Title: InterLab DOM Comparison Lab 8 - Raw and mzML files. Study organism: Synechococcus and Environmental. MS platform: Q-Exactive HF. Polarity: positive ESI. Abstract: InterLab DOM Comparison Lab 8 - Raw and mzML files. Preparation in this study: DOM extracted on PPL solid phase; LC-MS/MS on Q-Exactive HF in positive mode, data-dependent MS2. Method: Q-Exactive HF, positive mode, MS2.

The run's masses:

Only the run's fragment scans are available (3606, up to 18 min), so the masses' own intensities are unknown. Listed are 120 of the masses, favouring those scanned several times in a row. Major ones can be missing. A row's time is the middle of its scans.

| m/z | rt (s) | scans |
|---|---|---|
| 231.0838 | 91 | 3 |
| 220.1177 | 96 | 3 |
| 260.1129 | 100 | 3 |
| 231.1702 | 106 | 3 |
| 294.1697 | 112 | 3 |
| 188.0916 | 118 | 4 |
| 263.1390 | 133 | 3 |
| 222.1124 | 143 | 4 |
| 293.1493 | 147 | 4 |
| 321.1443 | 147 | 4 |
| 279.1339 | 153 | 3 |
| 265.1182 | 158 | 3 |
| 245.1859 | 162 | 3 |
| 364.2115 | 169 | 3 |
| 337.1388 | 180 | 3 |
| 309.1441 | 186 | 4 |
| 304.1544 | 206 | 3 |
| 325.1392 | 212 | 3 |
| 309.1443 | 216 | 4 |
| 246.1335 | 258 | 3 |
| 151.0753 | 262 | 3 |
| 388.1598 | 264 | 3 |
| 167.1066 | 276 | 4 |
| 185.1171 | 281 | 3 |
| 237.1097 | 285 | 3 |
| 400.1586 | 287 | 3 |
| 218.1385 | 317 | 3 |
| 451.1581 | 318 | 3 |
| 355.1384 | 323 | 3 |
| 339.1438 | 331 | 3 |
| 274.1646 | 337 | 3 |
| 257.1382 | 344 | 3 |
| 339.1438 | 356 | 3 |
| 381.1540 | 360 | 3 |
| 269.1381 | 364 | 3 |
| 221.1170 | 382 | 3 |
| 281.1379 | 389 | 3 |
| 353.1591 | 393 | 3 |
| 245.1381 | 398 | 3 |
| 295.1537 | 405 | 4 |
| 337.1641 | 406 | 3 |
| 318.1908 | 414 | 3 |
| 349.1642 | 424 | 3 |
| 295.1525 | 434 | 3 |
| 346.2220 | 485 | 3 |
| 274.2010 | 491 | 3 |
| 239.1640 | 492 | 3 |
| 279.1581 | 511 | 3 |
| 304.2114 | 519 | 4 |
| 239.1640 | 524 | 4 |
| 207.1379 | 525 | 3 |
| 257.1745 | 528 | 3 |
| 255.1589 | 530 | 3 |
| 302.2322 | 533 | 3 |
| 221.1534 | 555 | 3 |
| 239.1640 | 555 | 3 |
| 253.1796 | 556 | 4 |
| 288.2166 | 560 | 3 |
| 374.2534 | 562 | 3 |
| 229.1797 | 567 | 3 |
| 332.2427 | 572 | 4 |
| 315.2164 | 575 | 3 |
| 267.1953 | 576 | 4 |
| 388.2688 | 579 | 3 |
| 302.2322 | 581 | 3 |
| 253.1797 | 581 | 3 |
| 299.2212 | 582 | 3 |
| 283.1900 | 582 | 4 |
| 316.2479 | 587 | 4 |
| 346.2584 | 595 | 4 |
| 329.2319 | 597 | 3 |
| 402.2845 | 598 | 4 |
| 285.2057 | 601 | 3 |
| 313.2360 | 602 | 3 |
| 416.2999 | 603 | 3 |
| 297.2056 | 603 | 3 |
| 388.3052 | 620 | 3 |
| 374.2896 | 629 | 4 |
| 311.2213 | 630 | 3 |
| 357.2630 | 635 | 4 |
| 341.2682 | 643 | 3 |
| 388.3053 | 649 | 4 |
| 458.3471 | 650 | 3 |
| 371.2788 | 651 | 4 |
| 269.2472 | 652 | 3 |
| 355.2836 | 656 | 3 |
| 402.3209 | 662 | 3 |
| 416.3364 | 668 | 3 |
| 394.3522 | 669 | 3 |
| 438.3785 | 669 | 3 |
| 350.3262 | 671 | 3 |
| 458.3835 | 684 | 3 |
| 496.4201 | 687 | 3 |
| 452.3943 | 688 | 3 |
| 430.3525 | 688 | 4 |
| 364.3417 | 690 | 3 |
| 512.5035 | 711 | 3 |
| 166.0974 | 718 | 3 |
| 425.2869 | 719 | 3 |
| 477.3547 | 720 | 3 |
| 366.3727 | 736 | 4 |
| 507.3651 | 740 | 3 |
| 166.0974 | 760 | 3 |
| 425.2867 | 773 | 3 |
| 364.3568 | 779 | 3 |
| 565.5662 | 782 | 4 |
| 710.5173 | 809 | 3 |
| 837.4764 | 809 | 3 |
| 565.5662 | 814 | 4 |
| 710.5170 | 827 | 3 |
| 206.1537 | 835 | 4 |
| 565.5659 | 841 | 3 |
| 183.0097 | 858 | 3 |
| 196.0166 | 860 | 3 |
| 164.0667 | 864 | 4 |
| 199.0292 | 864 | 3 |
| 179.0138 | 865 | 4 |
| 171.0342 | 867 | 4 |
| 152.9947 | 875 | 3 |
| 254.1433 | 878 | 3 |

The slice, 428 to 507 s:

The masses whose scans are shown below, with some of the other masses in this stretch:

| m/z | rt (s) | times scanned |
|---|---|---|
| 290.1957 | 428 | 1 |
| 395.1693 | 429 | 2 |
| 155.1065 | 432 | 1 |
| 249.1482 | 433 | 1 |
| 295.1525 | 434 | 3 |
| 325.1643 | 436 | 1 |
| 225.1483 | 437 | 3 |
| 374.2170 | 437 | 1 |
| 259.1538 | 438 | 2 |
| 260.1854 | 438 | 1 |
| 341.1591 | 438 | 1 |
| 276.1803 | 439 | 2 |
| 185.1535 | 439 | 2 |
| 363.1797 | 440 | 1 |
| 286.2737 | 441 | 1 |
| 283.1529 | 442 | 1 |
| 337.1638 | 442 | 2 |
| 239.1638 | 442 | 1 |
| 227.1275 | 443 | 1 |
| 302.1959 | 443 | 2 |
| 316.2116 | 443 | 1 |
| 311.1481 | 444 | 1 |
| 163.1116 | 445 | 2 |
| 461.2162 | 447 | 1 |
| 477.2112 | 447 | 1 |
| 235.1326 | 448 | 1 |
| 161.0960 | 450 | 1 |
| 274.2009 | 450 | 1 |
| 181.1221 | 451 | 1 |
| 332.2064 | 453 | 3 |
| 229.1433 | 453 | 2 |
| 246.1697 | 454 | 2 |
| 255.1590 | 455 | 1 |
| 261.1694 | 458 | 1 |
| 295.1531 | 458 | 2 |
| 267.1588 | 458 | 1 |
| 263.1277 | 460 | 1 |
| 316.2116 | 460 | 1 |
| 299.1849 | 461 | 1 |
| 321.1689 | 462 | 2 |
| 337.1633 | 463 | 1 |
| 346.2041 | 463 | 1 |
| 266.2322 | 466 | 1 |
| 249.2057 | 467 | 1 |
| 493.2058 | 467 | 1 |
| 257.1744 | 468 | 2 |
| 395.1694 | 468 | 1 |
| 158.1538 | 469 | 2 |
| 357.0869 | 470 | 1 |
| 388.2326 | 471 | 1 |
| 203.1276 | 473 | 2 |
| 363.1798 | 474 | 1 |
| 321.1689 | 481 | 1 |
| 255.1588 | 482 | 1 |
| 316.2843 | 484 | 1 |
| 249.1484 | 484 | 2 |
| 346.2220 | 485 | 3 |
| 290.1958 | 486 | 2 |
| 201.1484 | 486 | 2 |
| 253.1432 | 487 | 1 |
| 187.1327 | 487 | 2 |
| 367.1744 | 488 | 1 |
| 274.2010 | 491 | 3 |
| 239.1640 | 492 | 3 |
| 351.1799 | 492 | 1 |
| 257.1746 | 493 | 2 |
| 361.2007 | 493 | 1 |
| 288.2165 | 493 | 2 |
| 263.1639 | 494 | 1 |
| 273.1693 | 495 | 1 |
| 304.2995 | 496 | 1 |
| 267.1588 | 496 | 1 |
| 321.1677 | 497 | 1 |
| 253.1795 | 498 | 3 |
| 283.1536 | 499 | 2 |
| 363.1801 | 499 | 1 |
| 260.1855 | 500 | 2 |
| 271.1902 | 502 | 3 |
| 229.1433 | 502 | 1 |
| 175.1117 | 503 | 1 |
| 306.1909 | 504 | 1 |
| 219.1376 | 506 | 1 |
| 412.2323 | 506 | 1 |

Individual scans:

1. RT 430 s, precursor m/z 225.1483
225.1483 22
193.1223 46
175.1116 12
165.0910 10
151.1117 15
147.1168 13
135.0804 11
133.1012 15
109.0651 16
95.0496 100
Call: The ion is C13H21O3+.
Peak formulas, by exact mass: 225.1483 C13H21O3+ precursor | 193.1223 C12H17O2+ loss of CH4O | 175.1116 C12H15O+ | 165.0910 C10H13O2+ loss of C3H8O | 151.1117 C10H15O+ loss of C3H6O2 | 147.1168 C11H15+ loss of C2H6O3 | 135.0804 C9H11O+ loss of C4H10O2 | 133.1012 C10H13+ loss of C3H8O3 | 109.0651 C7H9O+ | 95.0496 C6H7O+

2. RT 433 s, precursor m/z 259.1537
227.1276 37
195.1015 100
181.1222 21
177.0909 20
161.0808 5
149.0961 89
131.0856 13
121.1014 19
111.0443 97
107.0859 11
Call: The ion is C13H23O5+. Class: Fatty Acyls.
Peak formulas, by exact mass: 227.1276 C12H19O4+ loss of CH4O | 195.1015 C11H15O3+ | 181.1222 C11H17O2+ loss of C2H6O3 | 177.0909 C11H13O2+ | 161.0808 C7H13O4+ loss of C6H10O | 149.0961 C10H13O+ | 131.0856 C10H11+ | 121.1014 C9H13+ | 111.0443 C6H7O2+ | 107.0859 C8H11+

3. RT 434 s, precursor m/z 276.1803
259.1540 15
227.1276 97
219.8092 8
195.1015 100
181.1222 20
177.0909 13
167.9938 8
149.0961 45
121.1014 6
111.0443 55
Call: The ion is C13H26NO5+. Class: Fatty Acyls.
Peak formulas, by exact mass: 259.1540 C13H23O5+ loss of NH3 | 227.1276 C12H19O4+ | 195.1015 C11H15O3+ | 181.1222 C11H17O2+ | 177.0909 C11H13O2+ | 149.0961 C10H13O+ | 121.1014 C9H13+ | 111.0443 C6H7O2+

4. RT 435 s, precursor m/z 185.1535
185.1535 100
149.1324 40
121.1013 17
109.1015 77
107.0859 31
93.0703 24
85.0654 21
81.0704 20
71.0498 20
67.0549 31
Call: Ion C11H21O2+, likely [M+H]+ of C11H20O2; structure open.
Peak formulas, by exact mass: 185.1535 C11H21O2+ precursor | 149.1324 C11H17+ loss of 2 H2O | 121.1013 C9H13+ | 109.1015 C8H13+ loss of C3H8O2 | 107.0859 C8H11+ | 93.0703 C7H9+ | 85.0654 C5H9O+ | 81.0704 C6H9+ | 71.0498 C4H7O+ | 67.0549 C5H7+

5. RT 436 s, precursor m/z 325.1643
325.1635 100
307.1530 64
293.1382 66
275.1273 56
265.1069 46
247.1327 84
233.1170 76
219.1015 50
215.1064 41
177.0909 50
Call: The ion is C17H25O6+.
Peak formulas, by exact mass: 325.1635 C17H25O6+ precursor | 293.1382 C16H21O5+ loss of CH4O | 265.1069 C14H17O5+ loss of C3H8O | 247.1327 C15H19O3+ loss of C2H6O3 | 233.1170 C14H17O3+ loss of C3H8O3 | 219.1015 C13H15O3+ | 215.1064 C14H15O2+ | 177.0909 C11H13O2+

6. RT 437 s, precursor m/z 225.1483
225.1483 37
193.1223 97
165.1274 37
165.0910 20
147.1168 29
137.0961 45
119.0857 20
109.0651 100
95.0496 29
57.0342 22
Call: The ion is C13H21O3+.
Peak formulas, by exact mass: 225.1483 C13H21O3+ precursor | 193.1223 C12H17O2+ loss of CH4O | 165.1274 C11H17O+ loss of C2H4O2 | 165.0910 C10H13O2+ loss of C3H8O | 147.1168 C11H15+ loss of C2H6O3 | 137.0961 C9H13O+ loss of C4H8O2 | 119.0857 C9H11+ | 109.0651 C7H9O+ | 95.0496 C6H7O+ | 57.0342 C3H5O+

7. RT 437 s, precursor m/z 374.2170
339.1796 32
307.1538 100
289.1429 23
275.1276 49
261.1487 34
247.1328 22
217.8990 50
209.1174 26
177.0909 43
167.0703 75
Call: Ion C18H32NO7+, likely [M+NH4]+ of C18H28O7; structure open.
Peak formulas, by exact mass: 307.1538 C17H23O5+ | 275.1276 C16H19O4+ | 261.1487 C16H21O3+ | 247.1328 C15H19O3+ | 209.1174 C12H17O3+ | 177.0909 C11H13O2+ | 167.0703 C9H11O3+

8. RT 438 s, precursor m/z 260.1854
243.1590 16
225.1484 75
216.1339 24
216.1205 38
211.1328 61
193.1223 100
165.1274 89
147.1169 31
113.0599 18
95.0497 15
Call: The ion is C13H26NO4+.
Peak formulas, by exact mass: 243.1590 C13H23O4+ loss of NH3 | 225.1484 C13H21O3+ loss of H2O + NH3 | 211.1328 C12H19O3+ | 193.1223 C12H17O2+ | 165.1274 C11H17O+ | 147.1169 C11H15+ | 113.0599 C6H9O2+ | 95.0497 C6H7O+

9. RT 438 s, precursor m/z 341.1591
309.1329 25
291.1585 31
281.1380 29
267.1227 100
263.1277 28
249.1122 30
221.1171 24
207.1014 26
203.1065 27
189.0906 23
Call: Ion C17H25O7+, likely [M+H]+ of C17H24O7; structure open.
Peak formulas, by exact mass: 309.1329 C16H21O6+ loss of CH4O | 281.1380 C15H21O5+ loss of C2H4O2 | 267.1227 C14H19O5+ loss of C3H6O2 | 263.1277 C15H19O4+ loss of C2H6O3 | 249.1122 C14H17O4+ loss of C3H8O3 | 221.1171 C13H17O3+ | 207.1014 C12H15O3+ | 203.1065 C13H15O2+ | 189.0906 C12H13O2+

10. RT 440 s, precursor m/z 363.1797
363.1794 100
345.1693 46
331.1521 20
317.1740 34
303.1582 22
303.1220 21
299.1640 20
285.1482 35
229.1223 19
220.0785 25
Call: Ion C20H27O6+, likely [M+H]+ of C20H26O6; structure open.
Peak formulas, by exact mass: 363.1794 C20H27O6+ precursor | 345.1693 C20H25O5+ loss of H2O | 299.1640 C19H23O3+ loss of CH2O2 + H2O | 285.1482 C18H21O3+ loss of C2H6O3 | 229.1223 C15H17O2+

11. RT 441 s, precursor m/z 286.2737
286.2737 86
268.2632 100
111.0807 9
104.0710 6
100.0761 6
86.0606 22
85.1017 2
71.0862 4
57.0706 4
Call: Ion C17H36NO2+, likely [M+H]+ of C17H35NO2; structure open.
Peak formulas, by exact mass: 286.2737 C17H36NO2+ precursor | 268.2632 C17H34NO+ loss of H2O | 111.0807 C7H11O+ | 104.0710 C4H10NO2+ | 100.0761 C5H10NO+ | 86.0606 C4H8NO+ | 71.0862 C5H11+ | 57.0706 C4H9+

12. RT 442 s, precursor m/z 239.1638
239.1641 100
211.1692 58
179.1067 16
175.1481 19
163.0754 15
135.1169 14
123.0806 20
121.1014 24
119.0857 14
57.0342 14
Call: The ion is C14H23O3+.
Peak formulas, by exact mass: 239.1641 C14H23O3+ precursor | 211.1692 C13H23O2+ loss of CO | 179.1067 C11H15O2+ loss of C3H8O | 175.1481 C13H19+ loss of CH2O2 + H2O | 135.1169 C10H15+ | 123.0806 C8H11O+ | 121.1014 C9H13+ | 119.0857 C9H11+ | 57.0342 C3H5O+

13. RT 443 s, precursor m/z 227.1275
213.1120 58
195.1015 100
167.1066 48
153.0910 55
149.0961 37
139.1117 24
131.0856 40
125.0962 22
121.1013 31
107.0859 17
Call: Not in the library, but it fragments like Methyl jasmonate (CCC=CCC1C(=O)CCC1CC(=O)OC) offset by +1.9793 = +O -CH2. Likely C12H18O4, observed as [M+H]+. The link is tentative.
Peak formulas, by exact mass: 195.1015 C11H15O3+ loss of CH4O | 167.1066 C10H15O2+ loss of C2H4O2 | 153.0910 C9H13O2+ loss of C3H6O2 | 149.0961 C10H13O+ loss of C2H6O3 | 131.0856 C10H11+ | 125.0962 C8H13O+ | 121.1013 C9H13+ | 107.0859 C8H11+

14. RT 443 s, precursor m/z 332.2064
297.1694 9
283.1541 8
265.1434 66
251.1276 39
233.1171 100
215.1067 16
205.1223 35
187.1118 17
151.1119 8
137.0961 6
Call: The ion is C16H30NO6+.
Peak formulas, by exact mass: 297.1694 C16H25O5+ loss of H2O + NH3 | 283.1541 C15H23O5+ | 265.1434 C15H21O4+ | 251.1276 C14H19O4+ | 233.1171 C14H17O3+ | 215.1067 C14H15O2+ | 205.1223 C13H17O2+ | 187.1118 C13H15O+ | 151.1119 C10H15O+ | 137.0961 C9H13O+

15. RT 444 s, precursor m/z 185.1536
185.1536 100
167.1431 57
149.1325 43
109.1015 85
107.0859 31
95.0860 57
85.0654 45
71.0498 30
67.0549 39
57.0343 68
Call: Ion C11H21O2+, likely [M+H]+ of C11H20O2; structure open.
Peak formulas, by exact mass: 185.1536 C11H21O2+ precursor | 167.1431 C11H19O+ loss of H2O | 149.1325 C11H17+ loss of 2 H2O | 109.1015 C8H13+ loss of C3H8O2 | 107.0859 C8H11+ | 95.0860 C7H11+ loss of C4H10O2 | 85.0654 C5H9O+ | 71.0498 C4H7O+ | 67.0549 C5H7+ | 57.0343 C3H5O+

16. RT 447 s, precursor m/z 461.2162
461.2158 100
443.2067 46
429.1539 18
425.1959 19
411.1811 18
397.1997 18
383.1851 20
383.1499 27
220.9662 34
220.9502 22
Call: The ion is C25H33O8+.
Peak formulas, by exact mass: 461.2158 C25H33O8+ precursor | 443.2067 C25H31O7+ loss of H2O | 425.1959 C25H29O6+ loss of 2 H2O | 411.1811 C24H27O6+ | 383.1851 C23H27O5+ loss of C2H6O3 | 383.1499 C22H23O6+

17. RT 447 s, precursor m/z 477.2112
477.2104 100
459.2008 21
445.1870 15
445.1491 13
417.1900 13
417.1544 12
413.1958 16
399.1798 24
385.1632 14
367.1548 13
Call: Ion C25H33O9+, likely [M+H]+ of C25H32O9; structure open.
Peak formulas, by exact mass: 477.2104 C25H33O9+ precursor | 459.2008 C25H31O8+ loss of H2O | 445.1870 C24H29O8+ loss of CH4O | 417.1544 C22H25O8+ loss of C3H8O | 413.1958 C24H29O6+ loss of CH2O2 + H2O | 399.1798 C23H27O6+ loss of C2H6O3 | 367.1548 C22H23O5+

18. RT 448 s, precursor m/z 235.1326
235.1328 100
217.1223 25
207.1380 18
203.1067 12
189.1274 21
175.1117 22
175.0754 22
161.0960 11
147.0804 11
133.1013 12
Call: The ion is C14H19O3+.
Peak formulas, by exact mass: 235.1328 C14H19O3+ precursor | 217.1223 C14H17O2+ loss of H2O | 207.1380 C13H19O2+ loss of CO | 203.1067 C13H15O2+ loss of CH4O | 189.1274 C13H17O+ loss of CH2O2 | 175.1117 C12H15O+ loss of C2H4O2 | 175.0754 C11H11O2+ loss of C3H8O | 161.0960 C11H13O+ loss of C3H6O2 | 147.0804 C10H11O+ loss of C4H8O2 | 133.1013 C10H13+

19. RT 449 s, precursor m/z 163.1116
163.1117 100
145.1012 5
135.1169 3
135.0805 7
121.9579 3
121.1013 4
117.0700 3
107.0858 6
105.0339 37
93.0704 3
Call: The ion is C11H15O+.
Peak formulas, by exact mass: 163.1117 C11H15O+ precursor | 145.1012 C11H13+ loss of H2O | 135.1169 C10H15+ loss of CO | 135.0805 C9H11O+ loss of C2H4 | 121.1013 C9H13+ loss of C2H2O | 117.0700 C9H9+ loss of C2H6O | 107.0858 C8H11+ loss of C3H4O | 105.0339 C7H5O+ loss of C4H10 | 93.0704 C7H9+ loss of C4H6O

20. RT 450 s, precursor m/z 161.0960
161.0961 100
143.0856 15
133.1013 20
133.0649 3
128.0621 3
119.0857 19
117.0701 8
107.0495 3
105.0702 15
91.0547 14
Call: The ion is C11H13O+.
Peak formulas, by exact mass: 161.0961 C11H13O+ precursor | 143.0856 C11H11+ loss of H2O | 133.1013 C10H13+ loss of CO | 133.0649 C9H9O+ loss of C2H4 | 128.0621 C10H8+• | 119.0857 C9H11+ loss of C2H2O | 117.0701 C9H9+ loss of C2H4O | 107.0495 C7H7O+ loss of C4H6 | 105.0702 C8H9+ loss of C3H4O | 91.0547 C7H7+ loss of C4H6O

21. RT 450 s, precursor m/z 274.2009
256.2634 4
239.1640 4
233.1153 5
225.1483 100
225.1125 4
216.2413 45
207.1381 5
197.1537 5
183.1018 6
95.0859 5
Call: Ion C14H28NO4+, likely [M+NH4]+ of C14H24O4; structure open.
Peak formulas, by exact mass: 225.1483 C13H21O3+ | 207.1381 C13H19O2+ | 197.1537 C12H21O2+ loss of C2H7NO2 | 95.0859 C7H11+

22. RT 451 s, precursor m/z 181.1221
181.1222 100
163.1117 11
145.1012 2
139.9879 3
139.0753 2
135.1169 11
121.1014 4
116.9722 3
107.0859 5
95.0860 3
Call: [M+H]+, C11H16O2, CC1(C)CCCC2(C)OC(=O)C=C12, Dihydroactinidiolide [level 2] Isomers are not excluded.
Peak formulas, by exact mass: 181.1222 C11H17O2+ precursor | 163.1117 C11H15O+ loss of H2O | 145.1012 C11H13+ loss of 2 H2O | 139.0753 C8H11O2+ loss of C3H6 | 135.1169 C10H15+ loss of CH2O2 | 121.1014 C9H13+ loss of C2H4O2 | 107.0859 C8H11+ loss of C3H6O2 | 95.0860 C7H11+ loss of C4H6O2

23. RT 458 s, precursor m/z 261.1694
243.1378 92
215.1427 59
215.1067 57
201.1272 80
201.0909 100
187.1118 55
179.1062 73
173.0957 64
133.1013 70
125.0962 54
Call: The ion is C13H25O5+. Another ion of the same compound would help confirm this.

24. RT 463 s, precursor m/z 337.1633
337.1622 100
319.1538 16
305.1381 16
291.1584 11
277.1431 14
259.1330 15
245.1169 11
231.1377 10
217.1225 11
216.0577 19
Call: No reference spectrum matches. Ranked ion formulas (unconfirmed): C13H26ClN4O4+ 0.12. Losses from the precursor: H2O to 319.1538, CH4O to 305.1381, CH2O2 to 291.1584, C2H4O2 to 277.1431.

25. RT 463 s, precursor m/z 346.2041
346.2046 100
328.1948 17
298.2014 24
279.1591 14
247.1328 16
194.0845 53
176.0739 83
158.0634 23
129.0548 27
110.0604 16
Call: Best ion formula, uncertain: C17H32NO4S+. This scan alone may not settle the call.
Peak formulas, by exact mass: 346.2046 C17H32NO4S+ precursor | 328.1948 C17H30NO3S+ loss of H2O | 298.2014 C16H28NO4+ loss of CH4S | 194.0845 C7H16NO3S+ | 176.0739 C7H14NO2S+ | 158.0634 C7H12NOS+ | 129.0548 C6H9O3+ | 110.0604 C6H8NO+

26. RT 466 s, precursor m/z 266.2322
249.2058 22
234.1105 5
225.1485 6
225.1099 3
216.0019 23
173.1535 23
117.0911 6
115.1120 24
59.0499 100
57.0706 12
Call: Tentatively Tri(propylene glycol) butyl ether, CCCCOCC(C)OCC(C)OCC(C)O or a related isomer (C13H28O4, [M+NH4]+). Class: Organooxygen compounds.
Peak formulas, by exact mass: 249.2058 C13H29O4+ loss of NH3 | 173.1535 C10H21O2+ | 117.0911 C6H13O2+ | 115.1120 C7H15O+ | 59.0499 C3H7O+ | 57.0706 C4H9+
Possible structures for C13H28O4 [M+NH4]+ (probability): Tri(propylene glycol) butyl ether, CCCCOCC(C)OCC(C)OCC(C)O, p=0.36 | 3-[3-(3-butoxypropoxy)propoxy]propan-1-ol, CCCCOCCCOCCCOCCCO, p=0.14 | not listed, p=0.50

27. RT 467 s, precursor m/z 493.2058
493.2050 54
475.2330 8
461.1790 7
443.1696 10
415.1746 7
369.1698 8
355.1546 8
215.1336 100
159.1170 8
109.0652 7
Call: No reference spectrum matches. No formula scored well. By mass alone: 159.1170 C12H15+, 109.0652 C7H9O+.

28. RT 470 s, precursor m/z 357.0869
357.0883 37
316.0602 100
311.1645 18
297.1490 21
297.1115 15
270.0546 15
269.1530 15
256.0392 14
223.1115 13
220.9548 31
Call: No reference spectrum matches. No formula scored well.

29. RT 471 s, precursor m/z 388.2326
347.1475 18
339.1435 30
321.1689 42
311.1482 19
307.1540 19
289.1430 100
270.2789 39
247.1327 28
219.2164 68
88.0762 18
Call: The ion is C19H34NO7+.

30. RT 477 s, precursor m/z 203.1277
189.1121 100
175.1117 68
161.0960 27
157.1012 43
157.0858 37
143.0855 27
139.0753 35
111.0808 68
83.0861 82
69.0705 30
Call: Best ion formula, uncertain: C10H19O4+. Another ion of the same compound would help confirm this.
Peak formulas, by exact mass: 189.1121 C9H17O4+ loss of CH2 | 157.0858 C8H13O3+ loss of C2H6O | 139.0753 C8H11O2+ | 111.0808 C7H11O+ loss of C3H8O3 | 83.0861 C6H11+ | 69.0705 C5H9+

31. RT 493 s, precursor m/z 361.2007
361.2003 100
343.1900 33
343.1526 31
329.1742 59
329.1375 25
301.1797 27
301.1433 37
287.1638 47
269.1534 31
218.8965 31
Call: The ion is C21H29O5+.
Peak formulas, by exact mass: 361.2003 C21H29O5+ precursor | 301.1797 C19H25O3+ loss of C2H4O2 | 301.1433 C18H21O4+ loss of C3H8O | 287.1638 C18H23O3+ loss of C3H6O2 | 269.1534 C18H21O2+ loss of C3H8O3

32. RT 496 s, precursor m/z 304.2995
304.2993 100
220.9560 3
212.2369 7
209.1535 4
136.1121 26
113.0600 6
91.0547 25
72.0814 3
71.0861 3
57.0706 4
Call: Ion C21H38N+, likely [M]+ of C21H38N; structure open. Class: Benzene and substituted derivatives.
Peak formulas, by exact mass: 304.2993 C21H38N+ precursor | 212.2369 C14H30N+ loss of C7H8 | 136.1121 C9H14N+ | 91.0547 C7H7+ | 72.0814 C4H10N+ | 71.0861 C5H11+ | 57.0706 C4H9+
Possible structures for C21H38N [M]+ (probability): benzyl-dodecan-2-yl-dimethylazanium, CCCCCCCCCCC(C)[N+](C)(C)Cc1ccccc1, p=0.50 | not listed, p=0.50

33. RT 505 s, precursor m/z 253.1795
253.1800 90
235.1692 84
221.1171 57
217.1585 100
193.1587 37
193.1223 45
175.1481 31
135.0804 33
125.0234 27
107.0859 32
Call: Ion C15H25O3+, likely [M+H]+ of C15H24O3; structure open.
Peak formulas, by exact mass: 253.1800 C15H25O3+ precursor | 235.1692 C15H23O2+ loss of H2O | 217.1585 C15H21O+ loss of 2 H2O | 193.1587 C13H21O+ loss of C2H4O2 | 193.1223 C12H17O2+ loss of C3H8O | 175.1481 C13H19+ loss of C2H6O3 | 135.0804 C9H11O+ | 125.0234 C6H5O3+ | 107.0859 C8H11+

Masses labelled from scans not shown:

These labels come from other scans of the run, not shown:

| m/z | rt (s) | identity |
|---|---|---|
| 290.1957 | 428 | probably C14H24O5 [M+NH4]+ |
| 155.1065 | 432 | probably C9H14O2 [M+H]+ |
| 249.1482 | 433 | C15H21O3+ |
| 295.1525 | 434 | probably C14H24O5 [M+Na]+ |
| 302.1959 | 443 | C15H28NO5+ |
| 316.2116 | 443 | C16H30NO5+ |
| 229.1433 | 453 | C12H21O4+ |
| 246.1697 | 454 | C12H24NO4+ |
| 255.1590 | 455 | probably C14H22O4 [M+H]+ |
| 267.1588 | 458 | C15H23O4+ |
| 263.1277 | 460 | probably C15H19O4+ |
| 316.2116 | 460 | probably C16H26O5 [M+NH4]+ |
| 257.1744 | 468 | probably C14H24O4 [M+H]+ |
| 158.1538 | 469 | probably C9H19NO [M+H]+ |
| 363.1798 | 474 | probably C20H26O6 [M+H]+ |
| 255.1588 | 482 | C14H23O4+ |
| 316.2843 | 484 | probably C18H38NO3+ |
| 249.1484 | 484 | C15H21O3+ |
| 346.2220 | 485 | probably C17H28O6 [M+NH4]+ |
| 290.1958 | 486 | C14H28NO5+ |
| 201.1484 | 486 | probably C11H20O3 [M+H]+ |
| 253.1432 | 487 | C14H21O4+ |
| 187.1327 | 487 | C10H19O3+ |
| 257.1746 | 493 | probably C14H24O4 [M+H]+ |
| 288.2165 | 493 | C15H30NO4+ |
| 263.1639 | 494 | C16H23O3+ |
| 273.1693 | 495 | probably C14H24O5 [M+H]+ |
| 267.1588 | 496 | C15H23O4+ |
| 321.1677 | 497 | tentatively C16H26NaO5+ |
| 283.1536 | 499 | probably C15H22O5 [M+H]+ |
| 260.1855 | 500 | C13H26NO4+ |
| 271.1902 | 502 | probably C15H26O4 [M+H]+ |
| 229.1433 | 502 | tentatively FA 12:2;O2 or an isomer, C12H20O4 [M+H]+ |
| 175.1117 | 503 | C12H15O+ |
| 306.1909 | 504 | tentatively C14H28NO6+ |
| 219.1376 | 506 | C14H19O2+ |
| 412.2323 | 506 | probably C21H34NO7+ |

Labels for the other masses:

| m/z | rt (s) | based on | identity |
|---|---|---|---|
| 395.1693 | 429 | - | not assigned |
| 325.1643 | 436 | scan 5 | C17H25O6+ |
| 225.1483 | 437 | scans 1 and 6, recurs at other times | C13H21O3+ (perhaps background, or a peak's tail) |
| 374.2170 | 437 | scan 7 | probably C18H28O7 [M+NH4]+ |
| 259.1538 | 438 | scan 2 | C13H23O5+ |
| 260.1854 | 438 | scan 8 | C13H26NO4+ |
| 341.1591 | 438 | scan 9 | probably C17H24O7 [M+H]+ |
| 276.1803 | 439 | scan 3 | C13H26NO5+ |
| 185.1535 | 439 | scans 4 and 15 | probably C11H20O2 [M+H]+ |
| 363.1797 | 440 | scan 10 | probably C20H26O6 [M+H]+ |
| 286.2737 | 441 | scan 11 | probably C17H35NO2 [M+H]+ |
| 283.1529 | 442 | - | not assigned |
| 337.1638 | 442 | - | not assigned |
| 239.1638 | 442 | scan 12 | C14H23O3+ |
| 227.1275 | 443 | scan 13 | probably C12H18O4 [M+H]+ |
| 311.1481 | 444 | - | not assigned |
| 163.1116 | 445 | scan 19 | C11H15O+ |
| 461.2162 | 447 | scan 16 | C25H33O8+ |
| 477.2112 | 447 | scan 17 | probably C25H32O9 [M+H]+ |
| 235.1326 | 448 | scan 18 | C14H19O3+ |
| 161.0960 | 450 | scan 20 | C11H13O+ |
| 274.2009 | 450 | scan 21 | probably C14H24O4 [M+NH4]+ |
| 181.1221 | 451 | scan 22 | putatively Dihydroactinidiolide, C11H16O2 [M+H]+ |
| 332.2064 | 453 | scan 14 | C16H30NO6+ |
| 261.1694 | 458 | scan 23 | probably C13H25O5+ |
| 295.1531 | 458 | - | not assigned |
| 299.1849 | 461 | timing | probably [M+H]+ of the molecule that gives 316.2116 (C16H26O5) |
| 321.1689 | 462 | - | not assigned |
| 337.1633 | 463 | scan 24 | not assigned |
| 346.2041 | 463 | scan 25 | tentatively C17H32NO4S+ |
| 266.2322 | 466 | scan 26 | tentatively Tri(propylene glycol) butyl ether or an isomer, C13H28O4 [M+NH4]+, usually a lab contaminant |
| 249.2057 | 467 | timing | probably [M+H]+ of the molecule that gives 266.2322 (tentatively Tri(propylene glycol) butyl ether or an isomer), usually a lab contaminant |
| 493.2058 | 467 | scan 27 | not assigned |
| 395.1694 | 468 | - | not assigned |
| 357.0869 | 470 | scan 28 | not assigned |
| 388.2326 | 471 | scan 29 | probably C19H34NO7+ |
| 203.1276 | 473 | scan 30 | tentatively C10H19O4+ |
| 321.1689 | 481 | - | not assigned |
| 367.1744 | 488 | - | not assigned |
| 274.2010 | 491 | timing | probably [M+NH4]+ of the molecule that gives 257.1746 (C14H24O4) |
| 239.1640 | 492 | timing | probably [M+H-H2O]+ of the molecule that gives 257.1746 (C14H24O4) |
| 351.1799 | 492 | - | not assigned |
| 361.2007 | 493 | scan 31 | C21H29O5+ |
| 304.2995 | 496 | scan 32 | probably C21H38N [M]+ |
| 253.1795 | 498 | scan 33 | probably C15H24O3 [M+H]+ |
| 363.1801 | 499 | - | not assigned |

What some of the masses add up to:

- At 460 s, 2 masses probably come from one molecule, C16H26O5: 316.2116 [M+NH4]+ and 299.1849 [M+H]+.
- At 466 s, 2 masses probably come from one molecule, tentatively Tri(propylene glycol) butyl ether or an isomer (C13H28O4), usually a lab contaminant: 266.2322 [M+NH4]+ and 249.2057 [M+H]+.
- At 493 s, 3 masses probably come from one molecule, C14H24O4: 257.1746 [M+H]+, 274.2010 [M+NH4]+ and 239.1640 [M+H-H2O]+.